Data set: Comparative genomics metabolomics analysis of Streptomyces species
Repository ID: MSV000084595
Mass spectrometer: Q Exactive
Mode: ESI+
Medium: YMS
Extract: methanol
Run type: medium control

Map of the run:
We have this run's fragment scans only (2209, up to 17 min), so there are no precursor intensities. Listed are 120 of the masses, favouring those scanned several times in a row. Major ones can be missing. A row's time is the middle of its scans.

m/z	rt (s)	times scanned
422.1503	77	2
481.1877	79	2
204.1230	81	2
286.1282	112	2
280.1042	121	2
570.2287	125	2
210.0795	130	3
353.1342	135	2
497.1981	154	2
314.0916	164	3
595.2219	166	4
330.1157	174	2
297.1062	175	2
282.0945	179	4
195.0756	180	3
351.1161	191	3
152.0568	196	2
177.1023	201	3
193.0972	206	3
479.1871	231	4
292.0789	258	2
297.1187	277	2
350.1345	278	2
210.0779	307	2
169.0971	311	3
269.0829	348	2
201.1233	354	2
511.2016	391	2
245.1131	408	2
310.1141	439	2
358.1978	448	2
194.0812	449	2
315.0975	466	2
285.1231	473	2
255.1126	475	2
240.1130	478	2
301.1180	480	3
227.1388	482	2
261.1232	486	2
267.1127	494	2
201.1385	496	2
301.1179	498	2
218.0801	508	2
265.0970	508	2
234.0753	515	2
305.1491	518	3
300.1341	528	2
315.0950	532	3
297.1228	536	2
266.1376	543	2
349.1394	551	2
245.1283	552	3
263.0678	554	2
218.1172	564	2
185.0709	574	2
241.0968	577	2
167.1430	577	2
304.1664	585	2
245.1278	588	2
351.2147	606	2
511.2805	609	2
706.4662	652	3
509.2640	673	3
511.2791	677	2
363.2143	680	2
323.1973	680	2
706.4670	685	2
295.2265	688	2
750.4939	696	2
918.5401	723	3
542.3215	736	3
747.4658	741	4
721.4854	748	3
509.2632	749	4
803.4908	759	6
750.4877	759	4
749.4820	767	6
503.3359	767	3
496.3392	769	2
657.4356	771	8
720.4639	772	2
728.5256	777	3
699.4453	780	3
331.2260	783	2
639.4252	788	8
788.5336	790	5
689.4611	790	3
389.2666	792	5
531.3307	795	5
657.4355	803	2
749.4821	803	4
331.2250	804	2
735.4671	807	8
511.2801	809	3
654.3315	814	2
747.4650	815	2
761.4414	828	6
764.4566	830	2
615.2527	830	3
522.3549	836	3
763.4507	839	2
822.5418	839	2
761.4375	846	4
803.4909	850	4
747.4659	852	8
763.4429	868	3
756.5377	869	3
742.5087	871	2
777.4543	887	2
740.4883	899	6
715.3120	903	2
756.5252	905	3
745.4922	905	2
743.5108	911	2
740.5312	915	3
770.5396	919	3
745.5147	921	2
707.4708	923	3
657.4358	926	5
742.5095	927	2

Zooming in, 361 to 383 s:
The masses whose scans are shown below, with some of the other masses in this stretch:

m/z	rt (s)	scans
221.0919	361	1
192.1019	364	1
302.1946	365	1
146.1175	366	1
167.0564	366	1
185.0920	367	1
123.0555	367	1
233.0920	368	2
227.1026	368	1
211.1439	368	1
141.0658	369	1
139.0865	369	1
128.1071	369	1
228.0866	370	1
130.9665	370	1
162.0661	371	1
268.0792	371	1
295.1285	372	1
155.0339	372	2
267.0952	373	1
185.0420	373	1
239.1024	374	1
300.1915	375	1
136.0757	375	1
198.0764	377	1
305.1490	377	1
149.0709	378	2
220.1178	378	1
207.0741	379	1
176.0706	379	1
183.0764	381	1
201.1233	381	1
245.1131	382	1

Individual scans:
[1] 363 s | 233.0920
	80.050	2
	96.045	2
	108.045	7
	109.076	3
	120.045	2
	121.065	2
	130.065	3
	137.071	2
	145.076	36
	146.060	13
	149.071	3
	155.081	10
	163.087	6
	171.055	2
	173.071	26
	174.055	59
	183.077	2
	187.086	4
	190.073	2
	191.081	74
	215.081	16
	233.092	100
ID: Likely formula C12H12N2O3 ([M+H]+, ion C12H13N2O3+).
Assigned peaks:
108.045 C6H6NO+
130.065 C9H8N+
145.076 C9H9N2+
146.060 C9H8NO+
149.071 C8H9N2O+
163.087 C9H11N2O+
173.071 C10H9N2O+
174.055 C10H8NO2+
191.081 C10H11N2O2+
215.081 C12H11N2O2+
233.092 precursor

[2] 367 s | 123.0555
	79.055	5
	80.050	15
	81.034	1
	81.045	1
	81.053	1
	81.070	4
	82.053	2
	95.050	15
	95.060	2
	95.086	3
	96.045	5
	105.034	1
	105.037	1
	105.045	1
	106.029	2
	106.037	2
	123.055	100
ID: Tentatively Nicotinamide, NC(=O)c1cccnc1 (C6H6N2O, [M+H]+).

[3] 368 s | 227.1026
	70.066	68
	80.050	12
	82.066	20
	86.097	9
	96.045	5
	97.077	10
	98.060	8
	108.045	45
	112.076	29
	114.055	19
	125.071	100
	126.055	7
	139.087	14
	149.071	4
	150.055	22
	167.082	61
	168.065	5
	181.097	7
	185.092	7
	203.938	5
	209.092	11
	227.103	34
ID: Composition C10H15N2O4+; not identified further.
Assigned peaks:
70.066 C4H8N+
80.050 C5H6N+
82.066 C5H8N+
86.097 C5H12N+
96.045 C5H6NO+
97.077 C5H9N2+
98.060 C5H8NO+
108.045 C6H6NO+
112.076 C6H10NO+
114.055 C5H8NO2+
125.071 C6H9N2O+
126.055 C6H8NO2+
139.087 C7H11N2O+
149.071 C8H9N2O+
150.055 C8H8NO2+
167.082 C8H11N2O2+
168.065 C8H10NO3+
181.097 C9H13N2O2+
185.092 C8H13N2O3+
209.092 C10H13N2O3+
227.103 precursor

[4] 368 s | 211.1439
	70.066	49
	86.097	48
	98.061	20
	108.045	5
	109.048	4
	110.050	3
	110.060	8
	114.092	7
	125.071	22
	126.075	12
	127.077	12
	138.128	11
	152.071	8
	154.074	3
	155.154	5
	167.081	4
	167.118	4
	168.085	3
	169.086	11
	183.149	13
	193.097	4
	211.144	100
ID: Likely Cyclo(proline-leucine), CC(C)CC1NC(=O)C2CCCN2C1=O or a close isomer (C11H18N2O2, [M+H]+).
Assigned peaks:
70.066 C4H8N+
86.097 C5H12N+
98.061 C5H8NO+
108.045 C6H6NO+
110.060 C6H8NO+
114.092 C6H12NO+
125.071 C6H9N2O+
138.128 C9H16N+
152.071 C8H10NO2+
155.154 C9H19N2+
167.081 C8H11N2O2+
167.118 C9H15N2O+
183.149 C10H19N2O+
211.144 precursor

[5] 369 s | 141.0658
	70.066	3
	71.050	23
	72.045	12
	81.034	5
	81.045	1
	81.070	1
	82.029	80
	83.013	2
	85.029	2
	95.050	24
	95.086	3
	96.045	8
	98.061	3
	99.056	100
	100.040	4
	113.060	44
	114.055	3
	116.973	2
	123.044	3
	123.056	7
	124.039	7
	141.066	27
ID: Composition C6H9N2O2+; not identified further.
Assigned peaks:
71.050 C4H7O+
72.045 C3H6NO+
81.034 C5H5O+
82.029 C4H4NO+
96.045 C5H6NO+
99.056 C4H7N2O+
100.040 C4H6NO2+
123.056 C6H7N2O+
124.039 C6H6NO2+
141.066 precursor

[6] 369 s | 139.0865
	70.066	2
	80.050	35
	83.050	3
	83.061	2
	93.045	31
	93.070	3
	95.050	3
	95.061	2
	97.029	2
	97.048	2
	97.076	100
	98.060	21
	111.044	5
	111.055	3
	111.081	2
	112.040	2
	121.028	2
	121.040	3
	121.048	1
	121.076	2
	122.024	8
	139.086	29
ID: Likely formula C7H10N2O ([M+H]+, ion C7H11N2O+).
Assigned peaks:
80.050 C5H6N+
93.045 C5H5N2+
97.076 C5H9N2+
98.060 C5H8NO+
139.086 precursor

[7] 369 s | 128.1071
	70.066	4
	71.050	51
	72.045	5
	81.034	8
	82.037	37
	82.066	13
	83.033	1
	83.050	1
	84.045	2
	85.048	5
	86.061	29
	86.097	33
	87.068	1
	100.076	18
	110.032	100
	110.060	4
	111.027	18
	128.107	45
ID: Likely formula C7H13NO ([M+H]+, ion C7H14NO+).

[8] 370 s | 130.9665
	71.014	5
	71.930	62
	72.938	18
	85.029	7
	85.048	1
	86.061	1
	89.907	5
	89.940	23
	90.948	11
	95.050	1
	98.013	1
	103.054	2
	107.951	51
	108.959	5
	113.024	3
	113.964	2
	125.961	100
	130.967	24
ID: Likely inorganic or metal-containing ion.

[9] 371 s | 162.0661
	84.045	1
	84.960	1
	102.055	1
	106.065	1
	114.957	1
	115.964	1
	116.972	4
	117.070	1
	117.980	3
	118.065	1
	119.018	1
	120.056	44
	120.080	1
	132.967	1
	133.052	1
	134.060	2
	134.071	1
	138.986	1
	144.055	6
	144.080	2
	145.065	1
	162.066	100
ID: Likely formula C8H7N3O ([M+H]+, ion C8H8N3O+).
Assigned peaks:
120.056 C6H6N3+
144.055 C8H6N3+
162.066 precursor

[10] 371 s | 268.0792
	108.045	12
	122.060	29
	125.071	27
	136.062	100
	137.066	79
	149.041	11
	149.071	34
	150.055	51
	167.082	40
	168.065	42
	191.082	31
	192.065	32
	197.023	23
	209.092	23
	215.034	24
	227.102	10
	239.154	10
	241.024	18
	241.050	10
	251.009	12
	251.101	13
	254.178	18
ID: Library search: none. Formula: undetermined. Small ions: 168.065 C8H10NO3+, 136.062 C5H6N5+, 125.071 C6H9N2O+, 122.060 C7H8NO+, 108.045 C6H6NO+. Commonly read as 136.062 (protonated adenine), though other structures fit.

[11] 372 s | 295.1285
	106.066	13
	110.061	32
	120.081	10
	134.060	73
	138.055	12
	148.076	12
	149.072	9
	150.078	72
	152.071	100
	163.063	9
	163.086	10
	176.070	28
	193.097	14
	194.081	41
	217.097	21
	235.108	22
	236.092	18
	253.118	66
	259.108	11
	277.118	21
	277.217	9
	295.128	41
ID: Likely formula C14H18N2O5 ([M+H]+, ion C14H19N2O5+).
Assigned peaks:
106.066 C7H8N+
110.061 C6H8NO+
120.081 C8H10N+
134.060 C8H8NO+
138.055 C7H8NO2+
148.076 C9H10NO+
149.072 C8H9N2O+
152.071 C8H10NO2+
163.086 C9H11N2O+
176.070 C10H10NO2+
193.097 C10H13N2O2+
194.081 C10H12NO3+
217.097 C12H13N2O2+
235.108 C12H15N2O3+
236.092 C12H14NO4+
253.118 C12H17N2O4+
259.108 C14H15N2O3+
277.118 C14H17N2O4+
295.128 precursor
Structure candidates for C14H18N2O5 [M+H]+, most likely first:
37% CNC(=O)C(N)Cc1ccc(OC(C)=O)c(OC(C)=O)c1
63% not listed

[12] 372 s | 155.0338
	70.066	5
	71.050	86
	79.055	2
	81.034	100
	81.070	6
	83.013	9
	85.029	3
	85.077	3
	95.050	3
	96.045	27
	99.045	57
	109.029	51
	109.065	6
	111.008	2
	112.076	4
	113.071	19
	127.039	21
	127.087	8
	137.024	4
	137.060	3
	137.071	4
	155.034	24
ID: Likely patulin, O=C1C=C2C(=CCOC2O)O1 or a close isomer (C7H6O4, [M+H]+).
Assigned peaks:
71.050 C4H7O+
81.034 C5H5O+
83.013 C4H3O2+
99.045 C5H7O2+
109.029 C6H5O2+
127.039 C6H7O3+
137.024 C7H5O3+
155.034 precursor
Structure candidates for C7H6O4 [M+H]+, most likely first:
49% patulin, O=C1C=C2C(=CCOC2O)O1
6% neopatulin, O=C1C=C2COC(O)C=C2O1
45% not listed

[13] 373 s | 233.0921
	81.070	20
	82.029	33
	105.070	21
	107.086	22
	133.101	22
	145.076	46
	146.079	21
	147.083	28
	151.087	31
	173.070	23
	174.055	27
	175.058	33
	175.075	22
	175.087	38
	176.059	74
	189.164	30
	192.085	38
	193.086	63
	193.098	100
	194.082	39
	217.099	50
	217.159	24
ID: Best ion formula, uncertain: C12H13N2O3+.
Assigned peaks:
81.070 C6H9+
82.029 C4H4NO+
105.070 C8H9+
107.086 C8H11+
133.101 C10H13+
145.076 C9H9N2+
151.087 C8H11N2O+
173.070 C10H9N2O+
174.055 C10H8NO2+
175.075 C11H11O2+
175.087 C10H11N2O+
176.059 C9H8N2O2+•
193.086 C11H13O3+
194.082 C10H12NO3+

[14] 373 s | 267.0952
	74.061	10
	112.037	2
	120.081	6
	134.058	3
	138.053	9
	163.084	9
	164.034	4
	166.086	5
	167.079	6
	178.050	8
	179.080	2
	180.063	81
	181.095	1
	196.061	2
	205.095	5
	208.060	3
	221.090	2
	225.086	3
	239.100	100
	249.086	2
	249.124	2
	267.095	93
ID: Composition C10H16N2NaO5+; not identified further. This ion alone may not settle the call.
Assigned peaks:
74.061 C3H8NO+
120.081 C8H10N+
138.053 C5H9NNaO2+
163.084 C7H12N2NaO+
166.086 C9H12NO2+
167.079 C6H12N2NaO2+
178.050 C9H8NO3+
180.063 C7H11NNaO3+
205.095 C9H14N2NaO2+
239.100 C9H16N2NaO4+
267.095 precursor

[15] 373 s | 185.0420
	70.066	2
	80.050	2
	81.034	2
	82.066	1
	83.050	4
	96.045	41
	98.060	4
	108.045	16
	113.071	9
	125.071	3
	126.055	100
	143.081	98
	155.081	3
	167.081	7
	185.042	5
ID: Composition C6H10NaO5+; not identified further. This ion alone may not settle the call. Much of the strong signal is not assigned to this ion.

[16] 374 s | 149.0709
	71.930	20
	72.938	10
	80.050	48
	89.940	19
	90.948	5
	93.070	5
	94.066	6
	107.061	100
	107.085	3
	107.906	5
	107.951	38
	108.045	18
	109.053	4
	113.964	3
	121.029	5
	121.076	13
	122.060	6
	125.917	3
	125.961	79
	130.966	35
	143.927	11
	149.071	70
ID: Likely formula C8H8N2O ([M+H]+, ion C8H9N2O+).

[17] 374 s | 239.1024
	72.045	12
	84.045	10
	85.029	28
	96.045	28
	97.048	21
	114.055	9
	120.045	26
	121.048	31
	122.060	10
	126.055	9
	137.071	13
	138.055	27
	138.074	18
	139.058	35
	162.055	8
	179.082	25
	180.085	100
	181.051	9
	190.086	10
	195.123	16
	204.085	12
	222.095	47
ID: Composition C11H15N2O4+; not identified further. This ion alone may not settle the call.

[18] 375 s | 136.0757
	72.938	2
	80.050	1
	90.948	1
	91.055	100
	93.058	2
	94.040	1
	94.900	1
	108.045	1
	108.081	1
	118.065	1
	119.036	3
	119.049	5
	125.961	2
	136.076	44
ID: Composition C8H10NO+; not identified further.
Assigned peaks:
91.055 C7H7+
119.049 C8H7O+
136.076 precursor

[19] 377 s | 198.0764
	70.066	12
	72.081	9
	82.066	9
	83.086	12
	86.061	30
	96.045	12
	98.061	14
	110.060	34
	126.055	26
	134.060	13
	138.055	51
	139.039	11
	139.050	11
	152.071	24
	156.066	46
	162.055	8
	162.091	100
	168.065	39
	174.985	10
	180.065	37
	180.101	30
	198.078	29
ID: Composition C9H12NO4+; not identified further.
Assigned peaks:
70.066 C4H8N+
82.066 C5H8N+
83.086 C6H11+
86.061 C4H8NO+
96.045 C5H6NO+
98.061 C5H8NO+
110.060 C6H8NO+
126.055 C6H8NO2+
134.060 C8H8NO+
138.055 C7H8NO2+
139.039 C7H7O3+
152.071 C8H10NO2+
156.066 C7H10NO3+
162.055 C9H8NO2+
168.065 C8H10NO3+
180.065 C9H10NO3+
198.078 precursor

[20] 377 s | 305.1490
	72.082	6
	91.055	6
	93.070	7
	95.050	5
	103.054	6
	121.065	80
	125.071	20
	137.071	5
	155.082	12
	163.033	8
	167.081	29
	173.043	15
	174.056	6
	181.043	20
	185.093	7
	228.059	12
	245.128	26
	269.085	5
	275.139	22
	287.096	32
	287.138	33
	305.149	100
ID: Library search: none. Formula: undetermined. Neutral losses: H2O to 287.138, CH2O to 275.139, C2H4O2 to 245.128. Small ions: 155.082 C7H11N2O2+, 137.071 C7H9N2O+, 125.071 C6H9N2O+, 121.065 C8H9O+, 103.054 C8H7+, 95.050 C6H7O+, 93.070 C7H9+, 91.055 C7H7+.

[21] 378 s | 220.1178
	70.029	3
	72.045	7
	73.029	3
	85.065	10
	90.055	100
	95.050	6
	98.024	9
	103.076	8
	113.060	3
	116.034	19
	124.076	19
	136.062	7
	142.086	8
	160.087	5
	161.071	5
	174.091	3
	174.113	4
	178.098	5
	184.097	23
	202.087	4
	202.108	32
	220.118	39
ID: C9H17NO5, seen as [M+H]+. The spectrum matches pantothenic acid, CC(C)(CO)C(O)C(=O)NCCC(=O)O (MSI level 2).
Assigned peaks:
70.029 C3H4NO+
72.045 C3H6NO+
73.029 C3H5O2+
85.065 C5H9O+
90.055 C3H8NO2+
95.050 C6H7O+
98.024 C4H4NO2+
103.076 C5H11O2+ from *C(O)C(C)(C)CO
113.060 C6H9O2+
116.034 C4H6NO3+ from *C(=O)NCCC(=O)O
124.076 C7H10NO+
142.086 C7H12NO2+
174.113 C8H16NO3+
184.097 C9H14NO3+
202.108 C9H16NO4+
220.118 precursor

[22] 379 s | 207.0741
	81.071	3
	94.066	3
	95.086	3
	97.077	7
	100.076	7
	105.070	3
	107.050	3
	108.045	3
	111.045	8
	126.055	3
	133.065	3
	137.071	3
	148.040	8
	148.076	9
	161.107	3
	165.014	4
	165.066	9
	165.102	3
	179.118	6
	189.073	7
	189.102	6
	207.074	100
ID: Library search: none. Formula: undetermined. Small ions: 126.055 C6H8NO2+, 111.045 C6H7O2+, 108.045 C6H6NO+, 107.050 C7H7O+, 100.076 C5H10NO+, 97.077 C5H9N2+, 94.066 C6H8N+.

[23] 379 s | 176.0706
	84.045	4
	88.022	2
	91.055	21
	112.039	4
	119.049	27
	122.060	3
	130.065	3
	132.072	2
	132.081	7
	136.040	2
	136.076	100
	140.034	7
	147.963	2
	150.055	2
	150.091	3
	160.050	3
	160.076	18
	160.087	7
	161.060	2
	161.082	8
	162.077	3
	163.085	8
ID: Composition C10H10NO2+; not identified further.
Assigned peaks:
91.055 C7H7+
119.049 C8H7O+
132.081 C9H10N+

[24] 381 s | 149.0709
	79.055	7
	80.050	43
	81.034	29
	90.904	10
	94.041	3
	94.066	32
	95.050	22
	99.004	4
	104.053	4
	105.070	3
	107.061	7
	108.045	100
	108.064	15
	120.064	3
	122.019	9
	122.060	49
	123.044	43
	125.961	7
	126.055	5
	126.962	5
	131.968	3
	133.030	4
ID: Composition C8H9N2O+; not identified further.
Assigned peaks:
79.055 C6H7+
80.050 C5H6N+
81.034 C5H5O+
94.066 C6H8N+
95.050 C6H7O+
107.061 C6H7N2+
108.045 C6H6NO+
122.060 C7H8NO+

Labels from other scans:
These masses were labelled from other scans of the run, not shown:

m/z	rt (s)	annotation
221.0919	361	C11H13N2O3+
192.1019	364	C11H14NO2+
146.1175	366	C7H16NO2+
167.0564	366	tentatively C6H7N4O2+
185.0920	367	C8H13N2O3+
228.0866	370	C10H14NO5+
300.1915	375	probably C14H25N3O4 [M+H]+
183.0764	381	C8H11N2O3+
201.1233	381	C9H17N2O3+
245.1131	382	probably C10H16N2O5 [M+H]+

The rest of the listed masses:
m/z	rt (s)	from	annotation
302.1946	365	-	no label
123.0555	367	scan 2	tentatively Nicotinamide, C6H6N2O [M+H]+
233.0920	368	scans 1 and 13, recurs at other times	probably C12H12N2O3 [M+H]+ (perhaps background, or a peak's tail)
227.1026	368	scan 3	C10H15N2O4+
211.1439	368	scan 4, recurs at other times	likely Cyclo(proline-leucine) or an isomer, C11H18N2O2 [M+H]+ (perhaps background, or a peak's tail)
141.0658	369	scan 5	C6H9N2O2+
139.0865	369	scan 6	probably C7H10N2O [M+H]+
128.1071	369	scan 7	probably C7H13NO [M+H]+
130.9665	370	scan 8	probably an inorganic or metal-containing ion
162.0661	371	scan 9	probably C8H7N3O [M+H]+
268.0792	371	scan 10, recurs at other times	no label (perhaps background, or a peak's tail)
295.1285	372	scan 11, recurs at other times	probably C14H18N2O5 [M+H]+ (perhaps background, or a peak's tail)
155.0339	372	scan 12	likely patulin or an isomer, C7H6O4 [M+H]+
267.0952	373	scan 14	probably C10H16N2NaO5+
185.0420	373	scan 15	probably C6H10NaO5+ (the spectrum may be mixed)
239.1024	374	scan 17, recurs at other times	probably C11H15N2O4+ (perhaps background, or a peak's tail)
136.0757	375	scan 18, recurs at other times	C8H10NO+ (perhaps background, or a peak's tail)
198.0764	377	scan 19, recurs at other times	C9H12NO4+ (perhaps background, or a peak's tail)
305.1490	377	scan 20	no label
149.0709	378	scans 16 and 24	probably C8H8N2O [M+H]+
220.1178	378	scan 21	putatively pantothenic acid, C9H17NO5 [M+H]+
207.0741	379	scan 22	no label
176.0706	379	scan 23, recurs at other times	C10H10NO2+ (perhaps background, or a peak's tail)